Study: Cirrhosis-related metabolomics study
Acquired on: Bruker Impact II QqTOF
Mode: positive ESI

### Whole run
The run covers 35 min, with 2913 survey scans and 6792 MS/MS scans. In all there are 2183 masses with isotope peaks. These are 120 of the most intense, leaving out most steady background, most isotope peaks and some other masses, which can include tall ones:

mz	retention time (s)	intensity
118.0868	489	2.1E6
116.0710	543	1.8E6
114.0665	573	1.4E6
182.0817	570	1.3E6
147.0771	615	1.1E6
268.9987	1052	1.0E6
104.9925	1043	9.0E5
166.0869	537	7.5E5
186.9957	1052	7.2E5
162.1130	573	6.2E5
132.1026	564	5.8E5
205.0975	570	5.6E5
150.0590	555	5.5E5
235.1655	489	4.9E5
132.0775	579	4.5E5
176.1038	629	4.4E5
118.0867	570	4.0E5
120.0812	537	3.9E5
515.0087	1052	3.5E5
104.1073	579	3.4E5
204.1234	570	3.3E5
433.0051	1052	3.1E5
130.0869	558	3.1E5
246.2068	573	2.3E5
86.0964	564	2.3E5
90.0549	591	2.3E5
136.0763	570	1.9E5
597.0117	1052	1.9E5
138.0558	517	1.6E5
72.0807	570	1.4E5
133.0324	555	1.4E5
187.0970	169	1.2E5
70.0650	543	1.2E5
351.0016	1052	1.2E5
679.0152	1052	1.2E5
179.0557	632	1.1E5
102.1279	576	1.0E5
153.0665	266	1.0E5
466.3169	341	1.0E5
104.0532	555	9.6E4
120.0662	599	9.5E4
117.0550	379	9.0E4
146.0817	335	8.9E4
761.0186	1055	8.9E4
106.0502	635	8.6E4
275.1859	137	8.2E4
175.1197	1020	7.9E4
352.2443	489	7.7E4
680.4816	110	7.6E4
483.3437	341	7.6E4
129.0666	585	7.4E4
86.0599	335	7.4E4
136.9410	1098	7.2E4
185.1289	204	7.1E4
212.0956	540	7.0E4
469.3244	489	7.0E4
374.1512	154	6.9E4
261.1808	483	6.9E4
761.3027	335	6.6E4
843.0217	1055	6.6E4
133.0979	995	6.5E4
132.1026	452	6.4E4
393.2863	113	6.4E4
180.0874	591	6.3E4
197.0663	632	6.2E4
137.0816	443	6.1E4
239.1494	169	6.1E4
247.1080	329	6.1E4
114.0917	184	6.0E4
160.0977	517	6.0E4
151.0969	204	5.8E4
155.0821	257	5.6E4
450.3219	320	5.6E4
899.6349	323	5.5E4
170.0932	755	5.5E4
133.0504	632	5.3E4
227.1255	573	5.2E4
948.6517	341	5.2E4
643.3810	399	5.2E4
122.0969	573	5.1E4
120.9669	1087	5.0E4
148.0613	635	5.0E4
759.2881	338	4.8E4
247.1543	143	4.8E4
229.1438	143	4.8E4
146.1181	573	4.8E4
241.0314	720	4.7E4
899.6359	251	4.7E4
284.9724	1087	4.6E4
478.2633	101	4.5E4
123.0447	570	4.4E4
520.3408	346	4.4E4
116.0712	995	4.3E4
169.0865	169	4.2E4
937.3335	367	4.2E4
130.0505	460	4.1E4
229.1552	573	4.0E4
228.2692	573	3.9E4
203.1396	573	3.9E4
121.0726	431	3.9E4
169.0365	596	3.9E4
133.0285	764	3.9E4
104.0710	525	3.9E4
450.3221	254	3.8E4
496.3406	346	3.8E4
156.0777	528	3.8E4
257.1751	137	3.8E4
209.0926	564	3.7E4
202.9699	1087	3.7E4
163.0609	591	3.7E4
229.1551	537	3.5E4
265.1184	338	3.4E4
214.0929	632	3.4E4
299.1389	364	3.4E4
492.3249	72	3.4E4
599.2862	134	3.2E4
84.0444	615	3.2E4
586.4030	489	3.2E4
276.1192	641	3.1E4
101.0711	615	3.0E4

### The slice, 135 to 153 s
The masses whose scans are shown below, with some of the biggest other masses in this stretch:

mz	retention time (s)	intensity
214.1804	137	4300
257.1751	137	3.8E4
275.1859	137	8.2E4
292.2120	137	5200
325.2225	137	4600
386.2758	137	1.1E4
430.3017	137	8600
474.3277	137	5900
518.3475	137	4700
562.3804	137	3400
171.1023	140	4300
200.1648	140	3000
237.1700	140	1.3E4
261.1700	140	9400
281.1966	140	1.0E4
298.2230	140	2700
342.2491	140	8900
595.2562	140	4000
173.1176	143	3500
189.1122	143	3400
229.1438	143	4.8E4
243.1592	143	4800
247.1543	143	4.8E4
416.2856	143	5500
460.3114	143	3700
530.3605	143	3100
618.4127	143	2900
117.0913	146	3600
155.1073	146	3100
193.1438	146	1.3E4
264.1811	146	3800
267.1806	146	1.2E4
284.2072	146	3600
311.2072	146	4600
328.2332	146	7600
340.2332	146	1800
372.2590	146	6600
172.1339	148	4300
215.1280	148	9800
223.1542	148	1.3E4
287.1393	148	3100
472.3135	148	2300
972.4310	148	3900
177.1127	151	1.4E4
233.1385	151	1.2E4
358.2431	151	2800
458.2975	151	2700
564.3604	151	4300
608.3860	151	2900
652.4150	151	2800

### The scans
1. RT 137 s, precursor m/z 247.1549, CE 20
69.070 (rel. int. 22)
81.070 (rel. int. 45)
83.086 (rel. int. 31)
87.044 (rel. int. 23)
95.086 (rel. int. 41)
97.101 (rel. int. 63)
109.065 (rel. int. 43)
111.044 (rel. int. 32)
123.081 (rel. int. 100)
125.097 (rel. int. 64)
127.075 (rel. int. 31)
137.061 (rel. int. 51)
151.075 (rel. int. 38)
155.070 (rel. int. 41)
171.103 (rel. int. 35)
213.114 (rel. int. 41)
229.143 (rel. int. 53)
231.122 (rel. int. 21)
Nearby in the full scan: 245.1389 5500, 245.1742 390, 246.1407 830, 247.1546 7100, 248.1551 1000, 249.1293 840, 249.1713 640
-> Best ion formula, uncertain: C12H23O5+. Estimated probability 0.85.
Peak formulas, by exact mass:
  231.122 C11H19O5+ loss of CH4
  229.143 C12H21O4+ loss of H2O
  213.114 C11H17O4+
  171.103 C9H15O3+ loss of C3H8O2
  151.075 C9H11O2+
  127.075 C7H11O2+
  125.097 C8H13O+
  123.081 C8H11O+
  111.044 C6H7O2+
  109.065 C7H9O+
  97.101 C7H13+
  95.086 C7H11+
  87.044 C4H7O2+
  83.086 C6H11+
  81.070 C6H9+
  69.070 C5H9+

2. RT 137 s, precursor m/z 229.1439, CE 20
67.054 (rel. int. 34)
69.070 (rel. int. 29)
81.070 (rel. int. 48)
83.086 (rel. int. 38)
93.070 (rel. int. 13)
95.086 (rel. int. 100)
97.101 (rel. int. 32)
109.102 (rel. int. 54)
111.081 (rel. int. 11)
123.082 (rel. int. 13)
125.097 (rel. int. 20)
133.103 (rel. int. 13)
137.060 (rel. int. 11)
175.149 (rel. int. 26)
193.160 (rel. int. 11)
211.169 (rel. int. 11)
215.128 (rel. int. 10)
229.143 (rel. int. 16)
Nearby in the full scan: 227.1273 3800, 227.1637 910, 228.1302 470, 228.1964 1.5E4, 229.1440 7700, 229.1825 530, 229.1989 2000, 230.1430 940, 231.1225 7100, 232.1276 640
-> Comes out with scan 1, and together they fit one molecule, C12H22O5, as [M+H]+ there and [M+H-H2O]+ here. From this scan alone: Likely the lipid FA 12:2;O2 (C12H20O4, [M+H]+). Estimated probability 0.73.
Peak formulas, by exact mass:
  229.143 C12H21O4+ (precursor)
  215.128 C11H19O4+ loss of CH2
  133.103 C10H13+
  125.097 C8H13O+
  123.082 C8H11O+
  111.081 C7H11O+
  109.102 C8H13+
  97.101 C7H13+
  95.086 C7H11+
  93.070 C7H9+
  83.086 C6H11+
  81.070 C6H9+
  69.070 C5H9+
  67.054 C5H7+

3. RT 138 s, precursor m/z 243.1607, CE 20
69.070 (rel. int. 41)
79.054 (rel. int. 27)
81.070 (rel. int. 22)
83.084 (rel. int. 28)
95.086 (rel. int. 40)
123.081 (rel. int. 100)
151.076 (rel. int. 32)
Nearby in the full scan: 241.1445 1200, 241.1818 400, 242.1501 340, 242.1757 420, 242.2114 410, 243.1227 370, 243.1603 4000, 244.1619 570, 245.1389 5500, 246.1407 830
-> Likely formula C13H22O4 ([M+H]+, ion C13H23O4+). This scan alone may not settle the call. Estimated probability 0.71.
Peak formulas, by exact mass:
  123.081 C8H11O+
  95.086 C7H11+
  83.084 C6H11+
  81.070 C6H9+
  79.054 C6H7+
  69.070 C5H9+

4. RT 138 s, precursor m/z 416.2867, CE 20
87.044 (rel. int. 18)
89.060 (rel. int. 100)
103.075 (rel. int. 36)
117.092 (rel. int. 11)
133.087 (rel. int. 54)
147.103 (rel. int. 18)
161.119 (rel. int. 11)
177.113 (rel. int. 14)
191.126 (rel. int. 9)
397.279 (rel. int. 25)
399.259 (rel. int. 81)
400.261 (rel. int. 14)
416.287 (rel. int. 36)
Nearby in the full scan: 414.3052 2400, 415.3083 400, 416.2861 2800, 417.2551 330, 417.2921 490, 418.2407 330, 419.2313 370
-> Likely formula C18H38O9 ([M+NH4]+, ion C18H42NO9+). Estimated probability 0.95.
Peak formulas, by exact mass:
  416.287 C18H42NO9+ (precursor)
  399.259 C18H39O9+ loss of NH3
  177.113 C8H17O4+
  161.119 C8H17O3+
  147.103 C7H15O3+
  133.087 C6H13O3+
  117.092 C6H13O2+
  103.075 C5H11O2+
  89.060 C4H9O2+
  87.044 C4H7O2+
Chance of each structure for C18H38O9 [M+NH4]+:
  CC(O)COC(C)COCCOCCOCCOCCOCCOCCO (in silico) (0.13)
  COCCOCCOCCOCCOCCOCCOCCOCCCO (0.05)
  COCCOCCOCCOCCOCCOCCOCCOCCOC (0.05)
  CC(CO)OCC(C)OCCOCCOCCOCCOCCOCCO (in silico) (0.03)
  none of these (0.74)

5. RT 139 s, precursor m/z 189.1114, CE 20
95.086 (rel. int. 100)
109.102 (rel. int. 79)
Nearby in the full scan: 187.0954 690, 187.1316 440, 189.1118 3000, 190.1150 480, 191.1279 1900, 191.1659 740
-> The ion is C9H17O4+. May be an in-source fragment. Estimated probability 0.97.
Peak formulas, by exact mass:
  109.102 C8H13+ loss of CH4O4
  95.086 C7H11+ loss of C2H6O4

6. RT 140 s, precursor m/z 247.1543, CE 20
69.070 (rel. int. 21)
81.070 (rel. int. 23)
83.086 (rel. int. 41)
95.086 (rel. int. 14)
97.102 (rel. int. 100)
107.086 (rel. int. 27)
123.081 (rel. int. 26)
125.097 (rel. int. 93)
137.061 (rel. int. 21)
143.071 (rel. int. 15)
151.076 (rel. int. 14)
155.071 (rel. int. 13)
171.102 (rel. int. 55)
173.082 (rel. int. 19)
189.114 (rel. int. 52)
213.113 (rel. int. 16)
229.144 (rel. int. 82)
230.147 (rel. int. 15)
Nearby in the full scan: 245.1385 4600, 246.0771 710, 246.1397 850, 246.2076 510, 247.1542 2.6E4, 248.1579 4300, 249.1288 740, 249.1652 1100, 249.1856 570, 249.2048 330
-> [M+H]+ of C12H22O5; best candidate, uncertain: 9-(3-hydroxypropoxy)-9-oxononanoic acid, O=C(O)CCCCCCCC(=O)OCCCO. Estimated probability 0.64.
Peak formulas, by exact mass:
  229.144 C12H21O4+ loss of H2O
  213.113 C11H17O4+
  189.114 C9H17O4+ loss of C3H6O
  173.082 C8H13O4+ loss of C4H10O
  171.102 C9H15O3+ loss of C3H8O2
  151.076 C9H11O2+
  143.071 C7H11O3+
  125.097 C8H13O+
  123.081 C8H11O+
  107.086 C8H11+
  97.102 C7H13+
  95.086 C7H11+
  83.086 C6H11+
  81.070 C6H9+
  69.070 C5H9+
Chance of each structure for C12H22O5 [M+H]+:
  9-(3-hydroxypropoxy)-9-oxononanoic acid, O=C(O)CCCCCCCC(=O)OCCCO (0.64)
  9-(2-hydroxypropoxy)-9-oxononanoic acid, CC(O)COC(=O)CCCCCCCC(=O)O (0.05)
  none of these (0.31)

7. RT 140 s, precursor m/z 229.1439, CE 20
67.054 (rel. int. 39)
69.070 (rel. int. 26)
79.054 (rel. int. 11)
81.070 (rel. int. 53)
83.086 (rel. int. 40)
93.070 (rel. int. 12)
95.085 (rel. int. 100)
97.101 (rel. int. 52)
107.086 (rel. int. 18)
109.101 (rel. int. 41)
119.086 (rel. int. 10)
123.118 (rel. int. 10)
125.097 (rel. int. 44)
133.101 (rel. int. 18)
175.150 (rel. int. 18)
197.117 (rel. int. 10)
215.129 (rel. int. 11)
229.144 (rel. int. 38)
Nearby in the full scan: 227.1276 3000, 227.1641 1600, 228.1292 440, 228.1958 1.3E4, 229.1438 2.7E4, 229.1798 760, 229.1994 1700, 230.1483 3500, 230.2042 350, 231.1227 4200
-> Comes out with scan 6, and the two masses fit one molecule, C12H22O5, as [M+H]+ there and [M+H-H2O]+ here. The ion is then C12H21O4+.
Peak formulas, by exact mass:
  229.144 C12H21O4+ (precursor)
  215.129 C11H19O4+ loss of CH2
  197.117 C11H17O3+ loss of CH4O
  133.101 C10H13+
  125.097 C8H13O+
  123.118 C9H15+
  119.086 C9H11+
  109.101 C8H13+
  107.086 C8H11+
  97.101 C7H13+
  95.085 C7H11+
  93.070 C7H9+
  83.086 C6H11+
  81.070 C6H9+
  79.054 C6H7+
  69.070 C5H9+
  67.054 C5H7+
Chance of each structure for C12H20O4 [M+H]+:
  2-methyl-1,4-dioxacyclotridecane-5,13-dione, CC1COC(=O)CCCCCCCC(=O)O1 (0.11)
  1,5-dioxacyclotetradecane-6,14-dione, O=C1CCCCCCCC(=O)OCCCO1 (0.11)
  none of these (0.78)

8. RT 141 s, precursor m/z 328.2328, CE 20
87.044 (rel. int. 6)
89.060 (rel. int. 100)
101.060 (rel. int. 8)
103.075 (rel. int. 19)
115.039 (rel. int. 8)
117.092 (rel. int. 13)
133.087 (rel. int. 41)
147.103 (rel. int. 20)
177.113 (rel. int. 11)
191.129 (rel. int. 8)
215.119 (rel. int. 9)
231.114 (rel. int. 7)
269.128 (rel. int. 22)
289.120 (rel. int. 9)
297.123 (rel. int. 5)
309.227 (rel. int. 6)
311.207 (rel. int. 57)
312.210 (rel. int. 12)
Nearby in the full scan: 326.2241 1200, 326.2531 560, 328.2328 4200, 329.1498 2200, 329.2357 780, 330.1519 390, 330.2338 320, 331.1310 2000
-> Likely formula C14H30O7 ([M+NH4]+, ion C14H34NO7+). Estimated probability 0.95. Likely class: Organooxygen compounds.
Peak formulas, by exact mass:
  311.207 C14H31O7+ loss of NH3
  177.113 C8H17O4+
  147.103 C7H15O3+
  133.087 C6H13O3+
  117.092 C6H13O2+
  115.039 C5H7O3+
  103.075 C5H11O2+
  101.060 C5H9O2+
  89.060 C4H9O2+
  87.044 C4H7O2+
Chance of each structure for C14H30O7 [M+NH4]+:
  OCCCOCCOCCOCCOCCOCCCO (0.10)
  OCCCOCCCOCCOCCOCCOCCO (in silico) (0.05)
  CC(O)COC(C)COCCOCCOCCOCCO (in silico) (0.04)
  none of these (0.81)

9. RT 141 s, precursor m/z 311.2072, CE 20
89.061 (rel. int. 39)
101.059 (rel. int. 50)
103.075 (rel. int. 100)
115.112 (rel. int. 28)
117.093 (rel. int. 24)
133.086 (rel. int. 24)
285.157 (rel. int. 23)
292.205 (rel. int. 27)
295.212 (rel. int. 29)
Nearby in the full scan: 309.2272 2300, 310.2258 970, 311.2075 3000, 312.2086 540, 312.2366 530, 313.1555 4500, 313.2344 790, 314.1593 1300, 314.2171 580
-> Comes out with scan 8, and the two masses fit one molecule, C14H30O7, as [M+NH4]+ there and [M+H]+ here. The ion is then C14H31O7+.
Peak formulas, by exact mass:
  133.086 C6H13O3+
  117.093 C6H13O2+
  115.112 C7H15O+
  103.075 C5H11O2+
  101.059 C5H9O2+
  89.061 C4H9O2+
Chance of each structure for C14H30O7 [M+H]+:
  COCCOCCOCCOCCOCCOCCOC (0.24)
  COCCOCCOCCCOCCOCCOCCO (in silico) (0.05)
  COCCOCCOCCOCCCOCCOCCO (0.04)
  CCOCCOCCOCCOCCOCCOCCO (0.03)
  none of these (0.64)

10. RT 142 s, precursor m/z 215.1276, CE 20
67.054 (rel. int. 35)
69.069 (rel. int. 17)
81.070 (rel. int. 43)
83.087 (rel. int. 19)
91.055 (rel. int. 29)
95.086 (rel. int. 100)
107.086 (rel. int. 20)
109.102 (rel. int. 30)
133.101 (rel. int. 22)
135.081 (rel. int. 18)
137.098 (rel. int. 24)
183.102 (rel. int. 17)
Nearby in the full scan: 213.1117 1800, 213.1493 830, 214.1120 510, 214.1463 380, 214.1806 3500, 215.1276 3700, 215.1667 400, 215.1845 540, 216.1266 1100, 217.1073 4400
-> Likely formula C11H18O4 ([M+H]+, ion C11H19O4+). This scan alone may not settle the call. Estimated probability 0.89.
Peak formulas, by exact mass:
  183.102 C10H15O3+ loss of CH4O
  137.098 C9H13O+ loss of C2H6O3
  135.081 C9H11O+
  133.101 C10H13+
  109.102 C8H13+
  107.086 C8H11+
  95.086 C7H11+
  91.055 C7H7+
  83.087 C6H11+
  81.070 C6H9+
  69.069 C5H9+
  67.054 C5H7+

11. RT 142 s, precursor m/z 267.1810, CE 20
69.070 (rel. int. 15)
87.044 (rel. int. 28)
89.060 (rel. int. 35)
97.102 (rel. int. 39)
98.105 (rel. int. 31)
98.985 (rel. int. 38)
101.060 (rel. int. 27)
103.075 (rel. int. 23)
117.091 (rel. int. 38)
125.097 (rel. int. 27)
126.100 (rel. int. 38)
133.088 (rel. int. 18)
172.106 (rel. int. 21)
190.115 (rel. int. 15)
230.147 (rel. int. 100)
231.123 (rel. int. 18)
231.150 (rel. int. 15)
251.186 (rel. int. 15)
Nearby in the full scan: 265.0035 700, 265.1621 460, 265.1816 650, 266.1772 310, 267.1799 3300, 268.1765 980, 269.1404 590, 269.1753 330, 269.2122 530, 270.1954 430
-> The ion is C12H27O6+. Another ion of the same compound would help confirm this.

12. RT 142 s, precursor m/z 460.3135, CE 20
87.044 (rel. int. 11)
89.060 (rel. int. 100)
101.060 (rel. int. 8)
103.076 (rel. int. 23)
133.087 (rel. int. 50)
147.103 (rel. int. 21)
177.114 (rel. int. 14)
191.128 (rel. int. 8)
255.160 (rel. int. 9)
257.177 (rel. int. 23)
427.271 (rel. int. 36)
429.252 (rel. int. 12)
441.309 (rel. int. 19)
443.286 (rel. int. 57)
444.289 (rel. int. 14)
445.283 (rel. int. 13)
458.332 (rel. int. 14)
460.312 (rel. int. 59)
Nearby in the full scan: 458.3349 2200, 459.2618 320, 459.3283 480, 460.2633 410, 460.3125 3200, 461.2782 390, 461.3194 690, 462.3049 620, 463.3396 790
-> Best ion formula, uncertain: C20H46NO10+. Estimated probability 0.69.
Peak formulas, by exact mass:
  460.312 C20H46NO10+ (precursor)
  443.286 C20H43O10+ loss of NH3
  191.128 C9H19O4+
  177.114 C8H17O4+
  147.103 C7H15O3+
  133.087 C6H13O3+
  103.076 C5H11O2+
  101.060 C5H9O2+
  89.060 C4H9O2+
  87.044 C4H7O2+

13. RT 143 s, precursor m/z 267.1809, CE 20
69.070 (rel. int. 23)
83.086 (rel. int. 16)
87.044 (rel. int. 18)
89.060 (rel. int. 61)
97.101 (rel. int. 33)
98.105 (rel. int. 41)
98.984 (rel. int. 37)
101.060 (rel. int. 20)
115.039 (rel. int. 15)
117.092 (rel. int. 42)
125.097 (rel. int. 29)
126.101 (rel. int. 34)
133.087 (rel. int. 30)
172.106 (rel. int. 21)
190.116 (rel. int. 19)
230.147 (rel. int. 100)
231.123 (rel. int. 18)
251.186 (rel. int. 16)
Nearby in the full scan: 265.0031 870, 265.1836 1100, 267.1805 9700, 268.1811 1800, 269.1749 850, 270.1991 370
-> Likely formula C12H26O6 ([M+H]+, ion C12H27O6+). Estimated probability 0.88. Likely class: Organooxygen compounds. Another ion of the same compound would help confirm this.
Peak formulas, by exact mass:
  133.087 C6H13O3+
  125.097 C8H13O+
  117.092 C6H13O2+
  115.039 C5H7O3+
  101.060 C5H9O2+
  97.101 C7H13+
  89.060 C4H9O2+
  87.044 C4H7O2+
  83.086 C6H11+
  69.070 C5H9+

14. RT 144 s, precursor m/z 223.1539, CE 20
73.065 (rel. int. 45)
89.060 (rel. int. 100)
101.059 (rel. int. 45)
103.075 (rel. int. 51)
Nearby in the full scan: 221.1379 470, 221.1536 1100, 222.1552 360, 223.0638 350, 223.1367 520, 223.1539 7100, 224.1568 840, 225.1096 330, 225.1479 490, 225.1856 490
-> Likely formula C10H22O5 ([M+H]+, ion C10H23O5+). Estimated probability 0.96.
Peak formulas, by exact mass:
  103.075 C5H11O2+
  101.059 C5H9O2+
  89.060 C4H9O2+
  73.065 C4H9O+

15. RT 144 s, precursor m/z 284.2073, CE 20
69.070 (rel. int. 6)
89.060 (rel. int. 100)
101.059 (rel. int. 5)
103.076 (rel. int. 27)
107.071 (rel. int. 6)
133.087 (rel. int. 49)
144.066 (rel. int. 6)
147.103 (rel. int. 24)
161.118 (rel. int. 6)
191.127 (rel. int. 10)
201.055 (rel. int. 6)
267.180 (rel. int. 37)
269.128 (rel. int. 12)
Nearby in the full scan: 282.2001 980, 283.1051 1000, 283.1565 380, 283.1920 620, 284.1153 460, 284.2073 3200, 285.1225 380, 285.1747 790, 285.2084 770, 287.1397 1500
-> Comes out with scan 13, and together they fit one molecule, C12H26O6, as [M+H]+ there and [M+NH4]+ here. That would make the ion C12H30NO6+.
Peak formulas, by exact mass:
  267.180 C12H27O6+ loss of NH3
  191.127 C9H19O4+
  147.103 C7H15O3+
  133.087 C6H13O3+
  107.071 C4H11O3+
  103.076 C5H11O2+
  101.059 C5H9O2+
  89.060 C4H9O2+
  69.070 C5H9+
Chance of each structure for C12H26O6 [M+NH4]+:
  CC(CO)OCC(C)OCCOCCOCCO (in silico) (0.05)
  CC(O)COC(C)COCCOCCOCCO (in silico) (0.05)
  COCCOCCOCCOCCOC(C)CO (0.03)
  none of these (0.87)

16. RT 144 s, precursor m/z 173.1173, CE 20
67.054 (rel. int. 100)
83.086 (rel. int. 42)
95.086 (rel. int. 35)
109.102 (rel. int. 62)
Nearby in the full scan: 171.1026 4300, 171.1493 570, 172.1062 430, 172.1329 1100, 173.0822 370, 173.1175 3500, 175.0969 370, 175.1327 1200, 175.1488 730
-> Likely formula C9H16O3 ([M+H]+, ion C9H17O3+). Estimated probability 0.84.
Peak formulas, by exact mass:
  109.102 C8H13+ loss of CH2O2 + H2O
  95.086 C7H11+ loss of C2H6O3
  83.086 C6H11+ loss of C3H6O3
  67.054 C5H7+

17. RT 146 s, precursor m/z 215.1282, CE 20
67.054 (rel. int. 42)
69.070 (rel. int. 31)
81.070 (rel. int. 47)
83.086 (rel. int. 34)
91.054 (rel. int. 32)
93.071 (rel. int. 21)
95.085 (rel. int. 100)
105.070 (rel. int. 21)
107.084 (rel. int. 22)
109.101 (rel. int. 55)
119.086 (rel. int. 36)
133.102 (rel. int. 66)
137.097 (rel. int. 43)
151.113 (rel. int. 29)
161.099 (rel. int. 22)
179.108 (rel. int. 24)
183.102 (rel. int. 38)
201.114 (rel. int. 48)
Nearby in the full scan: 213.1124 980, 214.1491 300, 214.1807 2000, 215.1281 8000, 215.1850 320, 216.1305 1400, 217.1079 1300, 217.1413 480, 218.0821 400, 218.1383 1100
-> Likely formula C11H18O4 ([M+H]+, ion C11H19O4+). Estimated probability 0.78.
Peak formulas, by exact mass:
  201.114 C10H17O4+ loss of CH2
  183.102 C10H15O3+ loss of CH4O
  179.108 C11H15O2+ loss of 2 H2O
  151.113 C10H15O+ loss of CH2O2 + H2O
  137.097 C9H13O+ loss of C2H6O3
  133.102 C10H13+
  119.086 C9H11+
  109.101 C8H13+
  105.070 C8H9+
  95.085 C7H11+
  93.071 C7H9+
  91.054 C7H7+
  83.086 C6H11+
  81.070 C6H9+
  69.070 C5H9+
  67.054 C5H7+
Chance of each structure for C11H18O4 [M+H]+:
  2,2'-(3-methylcyclohexane-1,1-diyl)diacetic acid, CC1CCCC(CC(=O)O)(CC(=O)O)C1 (0.41)
  none of these (0.59)

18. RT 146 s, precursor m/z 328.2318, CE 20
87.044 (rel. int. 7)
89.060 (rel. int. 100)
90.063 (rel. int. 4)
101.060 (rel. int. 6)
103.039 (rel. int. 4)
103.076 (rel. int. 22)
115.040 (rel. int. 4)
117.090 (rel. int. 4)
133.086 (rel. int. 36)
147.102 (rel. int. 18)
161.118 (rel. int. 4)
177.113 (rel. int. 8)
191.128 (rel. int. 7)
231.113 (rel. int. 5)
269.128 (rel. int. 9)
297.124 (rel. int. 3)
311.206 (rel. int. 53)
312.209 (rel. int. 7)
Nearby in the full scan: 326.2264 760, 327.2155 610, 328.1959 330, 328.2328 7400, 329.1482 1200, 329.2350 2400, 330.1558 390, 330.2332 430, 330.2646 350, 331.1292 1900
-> Likely formula C14H30O7 ([M+NH4]+, ion C14H34NO7+). Estimated probability 0.97. Likely class: Organooxygen compounds.
Peak formulas, by exact mass:
  311.206 C14H31O7+ loss of NH3
  177.113 C8H17O4+
  147.102 C7H15O3+
  133.086 C6H13O3+
  103.076 C5H11O2+
  101.060 C5H9O2+
  89.060 C4H9O2+
  87.044 C4H7O2+
Chance of each structure for C14H30O7 [M+NH4]+:
  OCCCOCCOCCOCCOCCOCCCO (0.10)
  OCCCOCCCOCCOCCOCCOCCO (in silico) (0.05)
  CC(O)COC(C)COCCOCCOCCOCCO (in silico) (0.04)
  none of these (0.81)

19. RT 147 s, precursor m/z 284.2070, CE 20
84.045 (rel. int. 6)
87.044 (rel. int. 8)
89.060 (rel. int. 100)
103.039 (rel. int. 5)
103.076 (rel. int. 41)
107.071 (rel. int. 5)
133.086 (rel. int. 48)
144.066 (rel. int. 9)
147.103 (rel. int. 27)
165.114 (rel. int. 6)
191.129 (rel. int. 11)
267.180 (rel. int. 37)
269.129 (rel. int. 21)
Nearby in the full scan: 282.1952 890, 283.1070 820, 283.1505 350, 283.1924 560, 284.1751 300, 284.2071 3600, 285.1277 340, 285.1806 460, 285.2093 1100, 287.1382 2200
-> Elutes with scan 13, and together they fit one molecule, C12H26O6, as [M+H]+ there and [M+NH4]+ here. So this ion is probably C12H30NO6+.
Peak formulas, by exact mass:
  267.180 C12H27O6+ loss of NH3
  191.129 C9H19O4+
  165.114 C7H17O4+
  147.103 C7H15O3+
  133.086 C6H13O3+
  107.071 C4H11O3+
  103.076 C5H11O2+
  103.039 C4H7O3+
  89.060 C4H9O2+
  87.044 C4H7O2+
Chance of each structure for C12H26O6 [M+NH4]+:
  CC(CO)OCC(C)OCCOCCOCCO (in silico) (0.05)
  CC(O)COC(C)COCCOCCOCCO (in silico) (0.05)
  COCCOCCOCCOCCOC(C)CO (0.03)
  none of these (0.87)

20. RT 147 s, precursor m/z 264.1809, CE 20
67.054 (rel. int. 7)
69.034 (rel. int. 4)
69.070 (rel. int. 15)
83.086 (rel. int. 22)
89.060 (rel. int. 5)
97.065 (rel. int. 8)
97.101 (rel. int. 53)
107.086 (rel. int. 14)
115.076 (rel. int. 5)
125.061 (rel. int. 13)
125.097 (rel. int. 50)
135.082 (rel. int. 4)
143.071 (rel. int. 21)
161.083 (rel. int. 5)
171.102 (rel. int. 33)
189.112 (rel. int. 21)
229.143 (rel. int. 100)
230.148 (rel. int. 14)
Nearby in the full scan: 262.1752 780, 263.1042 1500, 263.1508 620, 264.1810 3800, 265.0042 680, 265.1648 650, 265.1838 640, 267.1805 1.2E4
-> Comes out with scan 6, and the two masses fit one molecule, C12H22O5, as [M+H]+ there and [M+NH4]+ here. Tentatively 9-(3-hydroxypropoxy)-9-oxononanoic acid, O=C(O)CCCCCCCC(=O)OCCCO or a related isomer (C12H22O5, [M+NH4]+). Estimated probability 0.52.
Peak formulas, by exact mass:
  229.143 C12H21O4+ loss of H2O + NH3
  189.112 C9H17O4+ loss of C3H9NO
  171.102 C9H15O3+
  161.083 C7H13O4+
  143.071 C7H11O3+
  125.097 C8H13O+
  125.061 C7H9O2+
  115.076 C6H11O2+
  107.086 C8H11+
  97.101 C7H13+
  97.065 C6H9O+
  89.060 C4H9O2+
  83.086 C6H11+
  69.070 C5H9+
  69.034 C4H5O+
  67.054 C5H7+
Chance of each structure for C12H22O5 [M+NH4]+:
  9-(3-hydroxypropoxy)-9-oxononanoic acid, O=C(O)CCCCCCCC(=O)OCCCO (0.31)
  9-(2-hydroxypropoxy)-9-oxononanoic acid, CC(O)COC(=O)CCCCCCCC(=O)O (0.19)
  none of these (0.50)

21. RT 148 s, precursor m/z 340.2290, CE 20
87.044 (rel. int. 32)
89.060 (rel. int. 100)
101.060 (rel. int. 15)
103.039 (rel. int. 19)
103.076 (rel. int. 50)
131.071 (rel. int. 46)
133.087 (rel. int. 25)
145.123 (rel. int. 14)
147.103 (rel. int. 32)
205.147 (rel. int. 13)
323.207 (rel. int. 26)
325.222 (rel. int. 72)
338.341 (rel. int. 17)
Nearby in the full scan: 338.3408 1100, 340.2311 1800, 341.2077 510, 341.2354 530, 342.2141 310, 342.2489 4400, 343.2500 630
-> Fragments with one fitting formula: 103.039 C4H7O3+, 89.060 C4H9O2+, 87.044 C4H7O2+. No formula scored well. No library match.

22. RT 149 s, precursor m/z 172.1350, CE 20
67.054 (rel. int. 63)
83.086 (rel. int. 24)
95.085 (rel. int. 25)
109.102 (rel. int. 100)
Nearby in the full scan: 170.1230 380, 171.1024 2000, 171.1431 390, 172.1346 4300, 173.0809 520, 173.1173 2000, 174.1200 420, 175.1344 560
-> The ion is C9H18NO2+. Estimated probability 1.00.
Peak formulas, by exact mass:
  109.102 C8H13+ loss of CH5NO2
  95.085 C7H11+ loss of C2H7NO2
  83.086 C6H11+ loss of C3H7NO2
  67.054 C5H7+

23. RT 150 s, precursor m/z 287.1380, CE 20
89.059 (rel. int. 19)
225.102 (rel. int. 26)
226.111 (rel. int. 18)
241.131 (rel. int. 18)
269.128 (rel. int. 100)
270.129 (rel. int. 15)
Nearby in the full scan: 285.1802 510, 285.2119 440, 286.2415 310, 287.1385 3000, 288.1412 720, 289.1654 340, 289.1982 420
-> Likely formula C16H18N2O3 ([M+H]+, ion C16H19N2O3+). Estimated probability 0.85.
Peak formulas, by exact mass:
  269.128 C16H17N2O2+ loss of H2O
  225.102 C14H13N2O+ loss of C2H6O2

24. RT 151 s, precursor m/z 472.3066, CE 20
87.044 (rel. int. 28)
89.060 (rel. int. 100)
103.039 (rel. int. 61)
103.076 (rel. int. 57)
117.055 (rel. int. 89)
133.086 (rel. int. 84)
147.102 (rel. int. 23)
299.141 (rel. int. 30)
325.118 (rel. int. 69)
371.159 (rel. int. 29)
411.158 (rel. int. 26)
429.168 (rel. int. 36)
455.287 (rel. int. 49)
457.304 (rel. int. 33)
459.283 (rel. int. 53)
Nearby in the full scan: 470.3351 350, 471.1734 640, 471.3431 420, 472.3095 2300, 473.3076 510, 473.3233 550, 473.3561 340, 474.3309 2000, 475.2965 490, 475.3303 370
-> Fragments with one fitting formula: 103.039 C4H7O3+, 89.060 C4H9O2+, 87.044 C4H7O2+. No formula scored well. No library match.

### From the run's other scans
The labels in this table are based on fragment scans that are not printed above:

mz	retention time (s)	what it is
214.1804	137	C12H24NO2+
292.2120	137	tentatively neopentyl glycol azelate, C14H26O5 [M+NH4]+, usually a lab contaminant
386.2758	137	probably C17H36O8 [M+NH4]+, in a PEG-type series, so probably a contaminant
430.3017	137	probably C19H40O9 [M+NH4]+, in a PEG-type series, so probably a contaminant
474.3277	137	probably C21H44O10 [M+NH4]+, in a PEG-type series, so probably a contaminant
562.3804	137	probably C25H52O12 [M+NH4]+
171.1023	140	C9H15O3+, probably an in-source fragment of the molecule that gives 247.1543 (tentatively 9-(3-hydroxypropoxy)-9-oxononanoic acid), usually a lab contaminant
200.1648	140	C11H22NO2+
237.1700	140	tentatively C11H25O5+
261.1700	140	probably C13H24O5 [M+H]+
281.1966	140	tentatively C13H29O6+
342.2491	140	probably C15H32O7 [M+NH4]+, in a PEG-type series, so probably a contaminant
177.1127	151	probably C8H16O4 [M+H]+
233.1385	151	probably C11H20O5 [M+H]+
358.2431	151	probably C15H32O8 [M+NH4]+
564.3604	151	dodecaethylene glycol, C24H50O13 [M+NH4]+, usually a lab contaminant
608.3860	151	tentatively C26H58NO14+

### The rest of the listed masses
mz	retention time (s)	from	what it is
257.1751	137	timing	probably [M+H-H2O]+ of the molecule that gives 292.2120 (tentatively neopentyl glycol azelate), usually a lab contaminant
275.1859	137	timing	probably [M+H]+ of the molecule that gives 292.2120 (tentatively neopentyl glycol azelate), usually a lab contaminant
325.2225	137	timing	probably [M+H]+ of the molecule that gives 342.2491 (C15H32O7), in a PEG-type series, so probably a contaminant
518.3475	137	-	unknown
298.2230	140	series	likely an ethoxylated polymer, one of a series 44.026 Da apart in neutral mass
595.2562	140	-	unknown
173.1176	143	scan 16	probably C9H16O3 [M+H]+
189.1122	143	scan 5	probably C9H17O4+
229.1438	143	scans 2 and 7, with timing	likely FA 12:2;O2, C12H20O4 [M+H]+, though it may just be [M+H-H2O]+ of the molecule that gives 247.1543 (tentatively 9-(3-hydroxypropoxy)-9-oxononanoic acid), usually a lab contaminant
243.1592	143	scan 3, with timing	probably [M+H-H2O]+ of the molecule that gives 261.1700 (C13H24O5)
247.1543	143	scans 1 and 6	tentatively 9-(3-hydroxypropoxy)-9-oxononanoic acid, C12H22O5 [M+H]+, usually a lab contaminant
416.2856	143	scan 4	probably C18H38O9 [M+NH4]+, in a PEG-type series, so probably a contaminant
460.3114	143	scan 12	tentatively C20H46NO10+, in a PEG-type series, so probably a contaminant
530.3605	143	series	likely an ethoxylated polymer, one of a series 44.026 Da apart in neutral mass
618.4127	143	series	likely an ethoxylated polymer, one of a series 44.026 Da apart in neutral mass
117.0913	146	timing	probably an in-source fragment of the molecule that gives 267.1806 (C12H26O6)
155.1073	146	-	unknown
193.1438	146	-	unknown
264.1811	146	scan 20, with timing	probably [M+NH4]+ of the molecule that gives 247.1543 (tentatively 9-(3-hydroxypropoxy)-9-oxononanoic acid), usually a lab contaminant
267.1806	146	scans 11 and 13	probably C12H26O6 [M+H]+
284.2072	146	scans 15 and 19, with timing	probably [M+NH4]+ of the molecule that gives 267.1806 (C12H26O6)
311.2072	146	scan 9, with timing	probably [M+H]+ of the molecule that gives 328.2332 (C14H30O7), in a PEG-type series, so probably a contaminant
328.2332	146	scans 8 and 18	probably C14H30O7 [M+NH4]+, in a PEG-type series, so probably a contaminant
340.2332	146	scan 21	unknown
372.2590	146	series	likely an ethoxylated polymer, one of a series 44.026 Da apart in neutral mass
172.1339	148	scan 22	C9H18NO2+
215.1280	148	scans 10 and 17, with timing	probably [M+H-H2O]+ of the molecule that gives 233.1385 (C11H20O5)
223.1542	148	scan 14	probably C10H22O5 [M+H]+
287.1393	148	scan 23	probably C16H18N2O3 [M+H]+
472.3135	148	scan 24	unknown
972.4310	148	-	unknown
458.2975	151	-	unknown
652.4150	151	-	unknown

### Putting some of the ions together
- At 137 s, 3 masses probably come from one molecule, tentatively neopentyl glycol azelate (C14H26O5), usually a lab contaminant: 292.2120 [M+NH4]+, 275.1859 [M+H]+ and 257.1751 [M+H-H2O]+.
- At 140 s, 2 masses probably come from one molecule, C13H24O5: 261.1700 [M+H]+ and 243.1592 [M+H-H2O]+.
- At 140 s, 2 masses probably come from one molecule, C15H32O7, in a PEG-type series, so probably a contaminant: 342.2491 [M+NH4]+ and 325.2225 [M+H]+.
- At 143 s, 3 masses probably come from one molecule, tentatively 9-(3-hydroxypropoxy)-9-oxononanoic acid (C12H22O5), usually a lab contaminant: 247.1543 [M+H]+, 264.1811 [M+NH4]+ and 171.1023 fragment.
- At 146 s, 3 masses probably come from one molecule, C12H26O6: 267.1806 [M+H]+, 284.2072 [M+NH4]+ and 117.0913 fragment.
- At 146 s, 2 masses probably come from one molecule, C14H30O7, in a PEG-type series, so probably a contaminant: 328.2332 [M+NH4]+ and 311.2072 [M+H]+.
- At 151 s, 2 masses probably come from one molecule, C11H20O5: 233.1385 [M+H]+ and 215.1280 [M+H-H2O]+.